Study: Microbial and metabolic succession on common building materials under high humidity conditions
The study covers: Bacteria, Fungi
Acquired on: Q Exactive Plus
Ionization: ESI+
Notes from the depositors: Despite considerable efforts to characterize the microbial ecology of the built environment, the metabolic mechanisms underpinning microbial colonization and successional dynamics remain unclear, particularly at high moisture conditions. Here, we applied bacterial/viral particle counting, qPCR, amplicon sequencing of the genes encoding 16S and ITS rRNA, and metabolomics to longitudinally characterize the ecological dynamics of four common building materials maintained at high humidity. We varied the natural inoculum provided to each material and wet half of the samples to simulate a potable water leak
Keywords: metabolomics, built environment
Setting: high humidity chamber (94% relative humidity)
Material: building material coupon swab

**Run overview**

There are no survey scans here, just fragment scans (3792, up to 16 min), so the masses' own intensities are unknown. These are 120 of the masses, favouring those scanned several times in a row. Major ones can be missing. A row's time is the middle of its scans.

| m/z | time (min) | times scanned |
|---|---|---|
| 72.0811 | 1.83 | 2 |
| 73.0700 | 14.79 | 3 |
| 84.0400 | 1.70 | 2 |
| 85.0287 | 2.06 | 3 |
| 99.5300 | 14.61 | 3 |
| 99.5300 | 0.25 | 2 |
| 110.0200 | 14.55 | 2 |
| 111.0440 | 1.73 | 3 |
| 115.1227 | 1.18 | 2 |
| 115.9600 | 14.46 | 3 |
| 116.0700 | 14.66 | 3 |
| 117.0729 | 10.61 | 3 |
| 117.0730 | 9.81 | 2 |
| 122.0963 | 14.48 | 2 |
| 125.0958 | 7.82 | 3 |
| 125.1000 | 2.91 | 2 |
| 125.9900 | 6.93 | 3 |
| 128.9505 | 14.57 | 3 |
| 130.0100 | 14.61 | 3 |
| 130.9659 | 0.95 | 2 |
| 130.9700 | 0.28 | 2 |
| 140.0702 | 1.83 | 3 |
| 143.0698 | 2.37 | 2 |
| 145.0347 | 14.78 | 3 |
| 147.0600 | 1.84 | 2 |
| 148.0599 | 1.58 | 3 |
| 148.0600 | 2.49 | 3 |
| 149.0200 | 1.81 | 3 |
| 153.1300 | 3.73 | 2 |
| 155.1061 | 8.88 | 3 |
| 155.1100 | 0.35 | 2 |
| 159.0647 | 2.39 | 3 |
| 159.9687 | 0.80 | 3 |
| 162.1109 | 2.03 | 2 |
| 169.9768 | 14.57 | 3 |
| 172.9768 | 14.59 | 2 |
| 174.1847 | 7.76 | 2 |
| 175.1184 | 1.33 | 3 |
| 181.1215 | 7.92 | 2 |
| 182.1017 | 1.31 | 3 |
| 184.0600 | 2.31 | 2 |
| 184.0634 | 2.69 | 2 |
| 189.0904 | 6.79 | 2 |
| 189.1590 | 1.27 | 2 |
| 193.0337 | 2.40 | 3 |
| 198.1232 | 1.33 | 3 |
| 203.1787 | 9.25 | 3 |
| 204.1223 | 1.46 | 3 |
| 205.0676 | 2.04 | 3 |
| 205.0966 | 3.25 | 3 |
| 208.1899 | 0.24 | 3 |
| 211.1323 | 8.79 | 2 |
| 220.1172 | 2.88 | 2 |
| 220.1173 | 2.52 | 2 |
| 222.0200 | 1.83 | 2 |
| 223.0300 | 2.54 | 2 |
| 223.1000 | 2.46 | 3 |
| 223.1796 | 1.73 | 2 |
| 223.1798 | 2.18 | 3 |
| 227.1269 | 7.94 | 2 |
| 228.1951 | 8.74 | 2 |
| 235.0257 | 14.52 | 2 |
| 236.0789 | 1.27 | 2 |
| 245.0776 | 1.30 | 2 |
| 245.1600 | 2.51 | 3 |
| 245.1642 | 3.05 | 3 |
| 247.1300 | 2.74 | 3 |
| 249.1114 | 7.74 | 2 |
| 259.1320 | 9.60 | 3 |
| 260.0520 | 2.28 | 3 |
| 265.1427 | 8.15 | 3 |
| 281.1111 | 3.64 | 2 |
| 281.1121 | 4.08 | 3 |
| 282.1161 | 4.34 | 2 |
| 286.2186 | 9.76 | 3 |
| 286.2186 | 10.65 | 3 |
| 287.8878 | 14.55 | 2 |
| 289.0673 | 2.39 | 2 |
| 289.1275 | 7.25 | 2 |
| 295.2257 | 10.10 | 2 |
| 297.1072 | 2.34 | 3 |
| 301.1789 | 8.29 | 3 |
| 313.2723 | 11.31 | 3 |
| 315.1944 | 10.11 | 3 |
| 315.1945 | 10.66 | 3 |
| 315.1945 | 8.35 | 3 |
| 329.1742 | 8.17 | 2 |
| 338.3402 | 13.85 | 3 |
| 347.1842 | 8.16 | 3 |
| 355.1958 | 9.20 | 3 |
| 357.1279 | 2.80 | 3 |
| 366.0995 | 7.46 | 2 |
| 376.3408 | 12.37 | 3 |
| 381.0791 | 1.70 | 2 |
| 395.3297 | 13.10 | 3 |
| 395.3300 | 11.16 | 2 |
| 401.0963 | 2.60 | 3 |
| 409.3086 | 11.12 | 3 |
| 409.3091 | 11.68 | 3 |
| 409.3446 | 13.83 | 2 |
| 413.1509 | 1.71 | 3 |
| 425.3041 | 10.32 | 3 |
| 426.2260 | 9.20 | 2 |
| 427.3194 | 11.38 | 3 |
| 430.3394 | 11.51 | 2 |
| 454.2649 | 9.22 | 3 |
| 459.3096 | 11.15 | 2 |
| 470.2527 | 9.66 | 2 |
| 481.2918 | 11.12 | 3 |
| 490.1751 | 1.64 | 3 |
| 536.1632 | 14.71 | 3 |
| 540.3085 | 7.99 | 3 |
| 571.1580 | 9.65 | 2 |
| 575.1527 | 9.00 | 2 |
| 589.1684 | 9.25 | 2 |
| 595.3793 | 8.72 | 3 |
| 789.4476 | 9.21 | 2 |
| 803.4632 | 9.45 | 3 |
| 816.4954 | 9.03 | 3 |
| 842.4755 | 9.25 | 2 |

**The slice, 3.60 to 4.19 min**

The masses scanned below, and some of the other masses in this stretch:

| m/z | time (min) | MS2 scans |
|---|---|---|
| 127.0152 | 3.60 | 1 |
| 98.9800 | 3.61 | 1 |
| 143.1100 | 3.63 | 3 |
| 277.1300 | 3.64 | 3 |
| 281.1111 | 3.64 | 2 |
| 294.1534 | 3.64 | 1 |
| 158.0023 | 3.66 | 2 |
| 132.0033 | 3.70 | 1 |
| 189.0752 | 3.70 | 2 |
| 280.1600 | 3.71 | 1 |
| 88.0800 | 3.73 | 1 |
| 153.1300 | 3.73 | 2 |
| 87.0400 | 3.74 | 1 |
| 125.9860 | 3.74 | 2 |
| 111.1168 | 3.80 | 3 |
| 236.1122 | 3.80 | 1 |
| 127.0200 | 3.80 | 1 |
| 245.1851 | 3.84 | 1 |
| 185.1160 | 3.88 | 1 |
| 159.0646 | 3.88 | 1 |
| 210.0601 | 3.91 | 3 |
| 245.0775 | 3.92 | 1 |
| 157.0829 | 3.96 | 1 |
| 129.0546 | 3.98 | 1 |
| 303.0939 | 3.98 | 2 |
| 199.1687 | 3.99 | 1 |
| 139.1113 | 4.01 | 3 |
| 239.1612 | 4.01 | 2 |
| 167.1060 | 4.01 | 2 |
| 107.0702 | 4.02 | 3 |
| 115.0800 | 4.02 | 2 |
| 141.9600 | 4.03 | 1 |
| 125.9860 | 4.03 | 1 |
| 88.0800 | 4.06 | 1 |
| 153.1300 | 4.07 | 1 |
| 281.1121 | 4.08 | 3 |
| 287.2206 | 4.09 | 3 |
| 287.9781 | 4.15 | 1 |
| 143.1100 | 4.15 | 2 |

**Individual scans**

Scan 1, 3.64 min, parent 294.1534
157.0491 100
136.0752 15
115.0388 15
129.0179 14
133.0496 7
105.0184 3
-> Likely Triethyl citrate, CCOC(=O)CC(O)(CC(=O)OCC)C(=O)OCC (C12H20O7, [M+NH4]+). Class: Carboxylic acids and derivatives.
Chance of each structure for C12H20O7 [M+NH4]+:
85% Triethyl citrate, CCOC(=O)CC(O)(CC(=O)OCC)C(=O)OCC
15% none of these
Annotated peaks:
115.0388 C5H7O3+ (C7H17NO4 lost)
129.0179 C5H5O4+
133.0496 C5H9O4+ (C7H15NO3 lost)
157.0491 C7H9O4+

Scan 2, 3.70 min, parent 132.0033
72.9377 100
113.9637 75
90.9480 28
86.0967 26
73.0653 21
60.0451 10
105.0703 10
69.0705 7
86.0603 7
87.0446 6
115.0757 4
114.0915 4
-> Formula: undetermined. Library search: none.

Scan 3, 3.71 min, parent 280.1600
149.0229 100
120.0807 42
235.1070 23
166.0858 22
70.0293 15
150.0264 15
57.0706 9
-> By mass alone: 70.0293 C3H4NO+. Formula: undetermined. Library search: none.

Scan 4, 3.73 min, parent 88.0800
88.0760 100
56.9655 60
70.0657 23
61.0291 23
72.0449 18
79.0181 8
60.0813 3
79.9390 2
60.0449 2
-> Formula: undetermined. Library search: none.

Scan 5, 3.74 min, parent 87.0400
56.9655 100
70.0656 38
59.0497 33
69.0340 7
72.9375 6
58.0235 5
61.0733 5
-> Formula: undetermined. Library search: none.

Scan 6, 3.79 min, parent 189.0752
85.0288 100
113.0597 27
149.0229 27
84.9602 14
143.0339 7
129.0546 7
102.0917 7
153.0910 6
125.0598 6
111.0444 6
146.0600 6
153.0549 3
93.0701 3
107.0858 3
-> Ion C8H13O5+, likely [M+H]+ of C8H12O5; structure open.
Annotated peaks:
85.0288 C4H5O2+ (C4H8O3 lost)
111.0444 C6H7O2+ (C2H6O3 lost)
113.0597 C6H9O2+ (C2H4O3 lost)
125.0598 C7H9O2+ (CH2O2 + H2O lost)
129.0546 C6H9O3+ (C2H4O2 lost)
143.0339 C6H7O4+ (C2H6O lost)

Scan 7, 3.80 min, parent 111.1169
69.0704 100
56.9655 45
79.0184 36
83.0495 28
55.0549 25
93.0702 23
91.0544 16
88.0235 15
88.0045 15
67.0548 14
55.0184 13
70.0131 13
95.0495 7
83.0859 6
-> Ion formula probably C8H15+.

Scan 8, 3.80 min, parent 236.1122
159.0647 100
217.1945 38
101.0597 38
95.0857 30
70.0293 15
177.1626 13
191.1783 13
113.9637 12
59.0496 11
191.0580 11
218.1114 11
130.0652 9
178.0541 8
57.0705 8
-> Tentatively triacetin, CC(=O)OCC(COC(C)=O)OC(C)=O (C9H14O6, [M+NH4]+).
Chance of each structure for C9H14O6 [M+NH4]+:
51% triacetin, CC(=O)OCC(COC(C)=O)OC(C)=O
15% 1,1-diacetyloxypropan-2-yl acetate, CC(=O)OC(C)C(OC(C)=O)OC(C)=O
34% none of these
Annotated peaks:
57.0705 C4H9+ (C5H9NO6 lost)
59.0496 C3H7O+ (C6H11NO5 lost)
95.0857 C7H11+ (C2H7NO6 lost)
101.0597 C5H9O2+ (C4H9NO4 lost)
159.0647 C7H11O4+ (C2H7NO2 lost)

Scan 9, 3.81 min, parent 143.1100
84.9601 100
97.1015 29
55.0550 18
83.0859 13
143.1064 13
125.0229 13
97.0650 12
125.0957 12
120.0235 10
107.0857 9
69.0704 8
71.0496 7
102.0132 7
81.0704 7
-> Formula: undetermined. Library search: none.

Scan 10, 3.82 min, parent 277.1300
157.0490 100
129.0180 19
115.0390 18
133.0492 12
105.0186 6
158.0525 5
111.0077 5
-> By mass alone: 115.0390 C5H7O3+, 105.0186 C3H5O4+. Formula: undetermined. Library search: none.

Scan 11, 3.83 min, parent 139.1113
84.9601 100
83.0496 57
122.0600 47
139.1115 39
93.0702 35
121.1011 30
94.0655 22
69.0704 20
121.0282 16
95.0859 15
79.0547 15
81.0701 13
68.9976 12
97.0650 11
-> Composition C9H15O+; not identified further.

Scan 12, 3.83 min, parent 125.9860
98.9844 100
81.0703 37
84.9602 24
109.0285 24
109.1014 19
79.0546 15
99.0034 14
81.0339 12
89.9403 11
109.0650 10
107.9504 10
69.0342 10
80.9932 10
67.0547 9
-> Formula: undetermined. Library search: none.

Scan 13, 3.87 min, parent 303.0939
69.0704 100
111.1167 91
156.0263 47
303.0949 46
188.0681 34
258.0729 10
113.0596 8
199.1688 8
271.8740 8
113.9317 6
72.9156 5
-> Tentatively Asp-Phe, NC(CC(=O)O)C(=O)NC(Cc1ccccc1)C(=O)O or a related isomer (C13H16N2O5, [M+Na]+).
Chance of each structure for C13H16N2O5 [M+Na]+:
33% Asp-Phe, NC(CC(=O)O)C(=O)NC(Cc1ccccc1)C(=O)O
15% H-phe-asp-oh, NC(Cc1ccccc1)C(=O)NC(CC(=O)O)C(=O)O
6% beta-aspartyl-phenylalanine, NC(CC(=O)NC(Cc1ccccc1)C(=O)O)C(=O)O
3% NC(CC(=O)O)C(=O)OC(=O)C(N)Cc1ccccc1
43% none of these
Annotated peaks:
69.0704 C5H9+
113.0596 C6H9O2+ (C7H7N2NaO3 lost)
156.0263 C4H7NNaO4+ (C9H9NO lost)
188.0681 C9H11NNaO2+ (C4H5NO3 lost)
258.0729 C12H13NNaO4+ (CH3NO lost)
303.0949 C13H16N2NaO5+ precursor

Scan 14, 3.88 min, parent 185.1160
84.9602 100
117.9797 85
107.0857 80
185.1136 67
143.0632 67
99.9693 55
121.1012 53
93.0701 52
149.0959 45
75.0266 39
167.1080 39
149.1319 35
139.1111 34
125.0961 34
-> Precursor loses 2 H2O to 149.0959, CH2O2 to 139.1111, C2H4O2 to 125.0961, CH2O2 + H2O to 121.1012. By mass alone: 125.0961 C8H13O+, 121.1012 C9H13+, 107.0857 C8H11+, 93.0701 C7H9+. Formula: undetermined. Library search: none.

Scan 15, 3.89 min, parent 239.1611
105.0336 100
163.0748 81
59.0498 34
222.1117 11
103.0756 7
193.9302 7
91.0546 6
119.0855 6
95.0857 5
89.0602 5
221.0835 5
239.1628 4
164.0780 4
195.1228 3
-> Ion formula probably C12H24NaO3+. This ion alone may not settle the call.

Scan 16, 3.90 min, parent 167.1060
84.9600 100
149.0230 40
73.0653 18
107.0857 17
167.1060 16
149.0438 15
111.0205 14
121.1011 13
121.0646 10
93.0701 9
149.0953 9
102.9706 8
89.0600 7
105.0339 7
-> Ion C10H15O2+, likely [M+H]+ of C10H14O2; structure open. Some main peaks are unassigned, so the spectrum may be mixed.

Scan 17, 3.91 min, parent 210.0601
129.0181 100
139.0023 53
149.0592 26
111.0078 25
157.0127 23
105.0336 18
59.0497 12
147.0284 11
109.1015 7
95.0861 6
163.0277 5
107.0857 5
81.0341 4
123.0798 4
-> Likely Citric acid, O=C(O)CC(O)(CC(=O)O)C(=O)O (C6H8O7, [M+NH4]+). Class: Carboxylic acids and derivatives.
Chance of each structure for C6H8O7 [M+NH4]+:
83% Citric acid, O=C(O)CC(O)(CC(=O)O)C(=O)O
17% none of these
Annotated peaks:
59.0497 C3H7O+ (C3H5NO6 lost)
81.0341 C5H5O+
111.0078 C5H3O3+
129.0181 C5H5O4+
147.0284 C5H7O5+ (CH5NO2 lost)
157.0127 C6H5O5+ (2 H2O + NH3 lost)

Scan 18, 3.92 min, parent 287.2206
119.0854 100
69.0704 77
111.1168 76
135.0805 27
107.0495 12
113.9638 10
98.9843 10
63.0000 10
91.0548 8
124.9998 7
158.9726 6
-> Likely 2,2,4-Trimethyl-1,3-pentadienol diisobutyrate, CC(C)C(=O)OCC(C)(C)C(OC(=O)C(C)C)C(C)C (C16H30O4, [M+H]+).
Chance of each structure for C16H30O4 [M+H]+:
80% 2,2,4-Trimethyl-1,3-pentadienol diisobutyrate, CC(C)C(=O)OCC(C)(C)C(OC(=O)C(C)C)C(C)C
20% none of these
Annotated peaks:
69.0704 C5H9+
91.0548 C7H7+
107.0495 C7H7O+
111.1168 C8H15+ (C8H16O4 lost)
119.0854 C9H11+
135.0805 C9H11O+

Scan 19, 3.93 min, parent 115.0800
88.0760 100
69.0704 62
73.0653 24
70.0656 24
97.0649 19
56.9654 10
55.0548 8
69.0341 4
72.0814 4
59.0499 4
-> Formula: undetermined. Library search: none.

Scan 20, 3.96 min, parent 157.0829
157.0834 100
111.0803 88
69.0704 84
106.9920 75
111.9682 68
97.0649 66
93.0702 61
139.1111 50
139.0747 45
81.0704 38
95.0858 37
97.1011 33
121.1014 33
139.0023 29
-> Ion formula probably C6H14NaO3+. This scan alone may not settle the call.

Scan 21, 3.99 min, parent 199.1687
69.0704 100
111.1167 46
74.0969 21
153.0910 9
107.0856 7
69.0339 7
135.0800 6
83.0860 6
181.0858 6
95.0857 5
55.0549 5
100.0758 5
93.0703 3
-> Ion C12H23O2+, likely [M+H]+ of C12H22O2; structure open.
Annotated peaks:
55.0549 C4H7+ (C8H16O2 lost)
69.0339 C4H5O+ (C8H18O lost)
69.0704 C5H9+ (C7H14O2 lost)
83.0860 C6H11+ (C6H12O2 lost)
95.0857 C7H11+ (C5H12O2 lost)
107.0856 C8H11+
111.1167 C8H15+ (C4H8O2 lost)

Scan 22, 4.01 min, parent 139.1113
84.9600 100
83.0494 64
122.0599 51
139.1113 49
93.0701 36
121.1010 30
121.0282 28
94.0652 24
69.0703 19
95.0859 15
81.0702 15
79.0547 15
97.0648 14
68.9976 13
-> Composition C9H15O+; not identified further.

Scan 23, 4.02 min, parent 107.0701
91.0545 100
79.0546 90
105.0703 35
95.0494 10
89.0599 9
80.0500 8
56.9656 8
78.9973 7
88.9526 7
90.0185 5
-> Composition C4H11O3+; not identified further. This scan alone may not settle the call. Some main peaks are unassigned, so the spectrum may be mixed.

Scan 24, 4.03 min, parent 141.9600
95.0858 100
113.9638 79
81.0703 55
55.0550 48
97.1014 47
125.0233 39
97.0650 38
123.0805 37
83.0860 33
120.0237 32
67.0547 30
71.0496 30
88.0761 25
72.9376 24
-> Formula: undetermined. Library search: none.

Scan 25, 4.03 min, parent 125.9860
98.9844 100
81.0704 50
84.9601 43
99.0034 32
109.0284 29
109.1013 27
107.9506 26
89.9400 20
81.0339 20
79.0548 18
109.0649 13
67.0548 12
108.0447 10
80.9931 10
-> Formula: undetermined. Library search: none.

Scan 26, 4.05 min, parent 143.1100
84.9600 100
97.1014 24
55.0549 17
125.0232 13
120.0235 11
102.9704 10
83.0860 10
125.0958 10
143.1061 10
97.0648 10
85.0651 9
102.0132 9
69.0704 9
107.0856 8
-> Formula: undetermined. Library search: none.

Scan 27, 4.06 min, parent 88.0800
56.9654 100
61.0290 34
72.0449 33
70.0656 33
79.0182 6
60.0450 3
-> Formula: undetermined. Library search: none.

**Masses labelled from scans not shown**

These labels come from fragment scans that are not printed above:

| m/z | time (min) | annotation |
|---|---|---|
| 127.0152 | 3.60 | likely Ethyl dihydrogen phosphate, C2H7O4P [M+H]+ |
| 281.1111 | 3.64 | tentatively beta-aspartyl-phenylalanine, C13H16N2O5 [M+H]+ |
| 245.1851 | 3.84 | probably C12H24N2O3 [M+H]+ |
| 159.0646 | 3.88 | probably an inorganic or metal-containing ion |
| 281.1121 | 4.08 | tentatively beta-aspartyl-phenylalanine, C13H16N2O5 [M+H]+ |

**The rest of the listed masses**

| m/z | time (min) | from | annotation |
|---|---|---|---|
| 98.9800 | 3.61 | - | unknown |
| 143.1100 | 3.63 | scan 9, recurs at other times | unknown (perhaps background, or a peak's tail) |
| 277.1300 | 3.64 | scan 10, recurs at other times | unknown (perhaps background, or a peak's tail) |
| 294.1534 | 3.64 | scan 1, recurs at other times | likely Triethyl citrate, C12H20O7 [M+NH4]+, usually a lab contaminant (perhaps background, or a peak's tail) |
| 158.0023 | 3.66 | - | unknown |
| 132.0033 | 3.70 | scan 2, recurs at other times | unknown (perhaps background, or a peak's tail) |
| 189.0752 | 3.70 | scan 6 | probably C8H12O5 [M+H]+ |
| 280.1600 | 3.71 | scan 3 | unknown |
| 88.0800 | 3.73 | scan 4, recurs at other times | unknown (perhaps background, or a peak's tail) |
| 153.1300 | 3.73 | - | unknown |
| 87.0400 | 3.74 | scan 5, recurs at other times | unknown (perhaps background, or a peak's tail) |
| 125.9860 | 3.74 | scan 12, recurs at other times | unknown (perhaps background, or a peak's tail) |
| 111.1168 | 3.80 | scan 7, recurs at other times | tentatively C8H15+ (perhaps background, or a peak's tail) |
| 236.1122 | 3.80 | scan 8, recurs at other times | tentatively triacetin, C9H14O6 [M+NH4]+ (perhaps background, or a peak's tail) |
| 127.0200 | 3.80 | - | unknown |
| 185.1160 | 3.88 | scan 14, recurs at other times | unknown (perhaps background, or a peak's tail) |
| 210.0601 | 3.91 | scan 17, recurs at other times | likely Citric acid, C6H8O7 [M+NH4]+ (perhaps background, or a peak's tail) |
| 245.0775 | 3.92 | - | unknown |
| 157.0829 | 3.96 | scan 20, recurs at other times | tentatively C6H14NaO3+ (perhaps background, or a peak's tail) |
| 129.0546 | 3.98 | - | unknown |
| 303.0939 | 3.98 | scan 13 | tentatively Asp-Phe or an isomer, C13H16N2O5 [M+Na]+ |
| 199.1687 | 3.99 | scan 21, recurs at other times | probably C12H22O2 [M+H]+ (perhaps background, or a peak's tail) |
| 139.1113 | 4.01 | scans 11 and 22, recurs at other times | probably C9H15O+ (perhaps background, or a peak's tail) |
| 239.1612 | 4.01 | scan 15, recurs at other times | tentatively C12H24NaO3+ (perhaps background, or a peak's tail) |
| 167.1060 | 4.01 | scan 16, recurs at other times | probably C10H14O2 [M+H]+ (the spectrum may be mixed) (perhaps background, or a peak's tail) |
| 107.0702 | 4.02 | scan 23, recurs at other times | probably C4H11O3+ (the spectrum may be mixed) (perhaps background, or a peak's tail) |
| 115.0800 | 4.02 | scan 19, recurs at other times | unknown (perhaps background, or a peak's tail) |
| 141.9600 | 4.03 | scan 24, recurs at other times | unknown (perhaps background, or a peak's tail) |
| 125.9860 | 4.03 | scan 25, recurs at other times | unknown (perhaps background, or a peak's tail) |
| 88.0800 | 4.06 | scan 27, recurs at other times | unknown (perhaps background, or a peak's tail) |
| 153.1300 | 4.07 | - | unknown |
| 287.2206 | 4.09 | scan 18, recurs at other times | likely 2,2,4-Trimethyl-1,3-pentadienol diisobutyrate, C16H30O4 [M+H]+, usually a lab contaminant (perhaps background, or a peak's tail) |
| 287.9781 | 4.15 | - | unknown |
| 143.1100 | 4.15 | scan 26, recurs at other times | unknown (perhaps background, or a peak's tail) |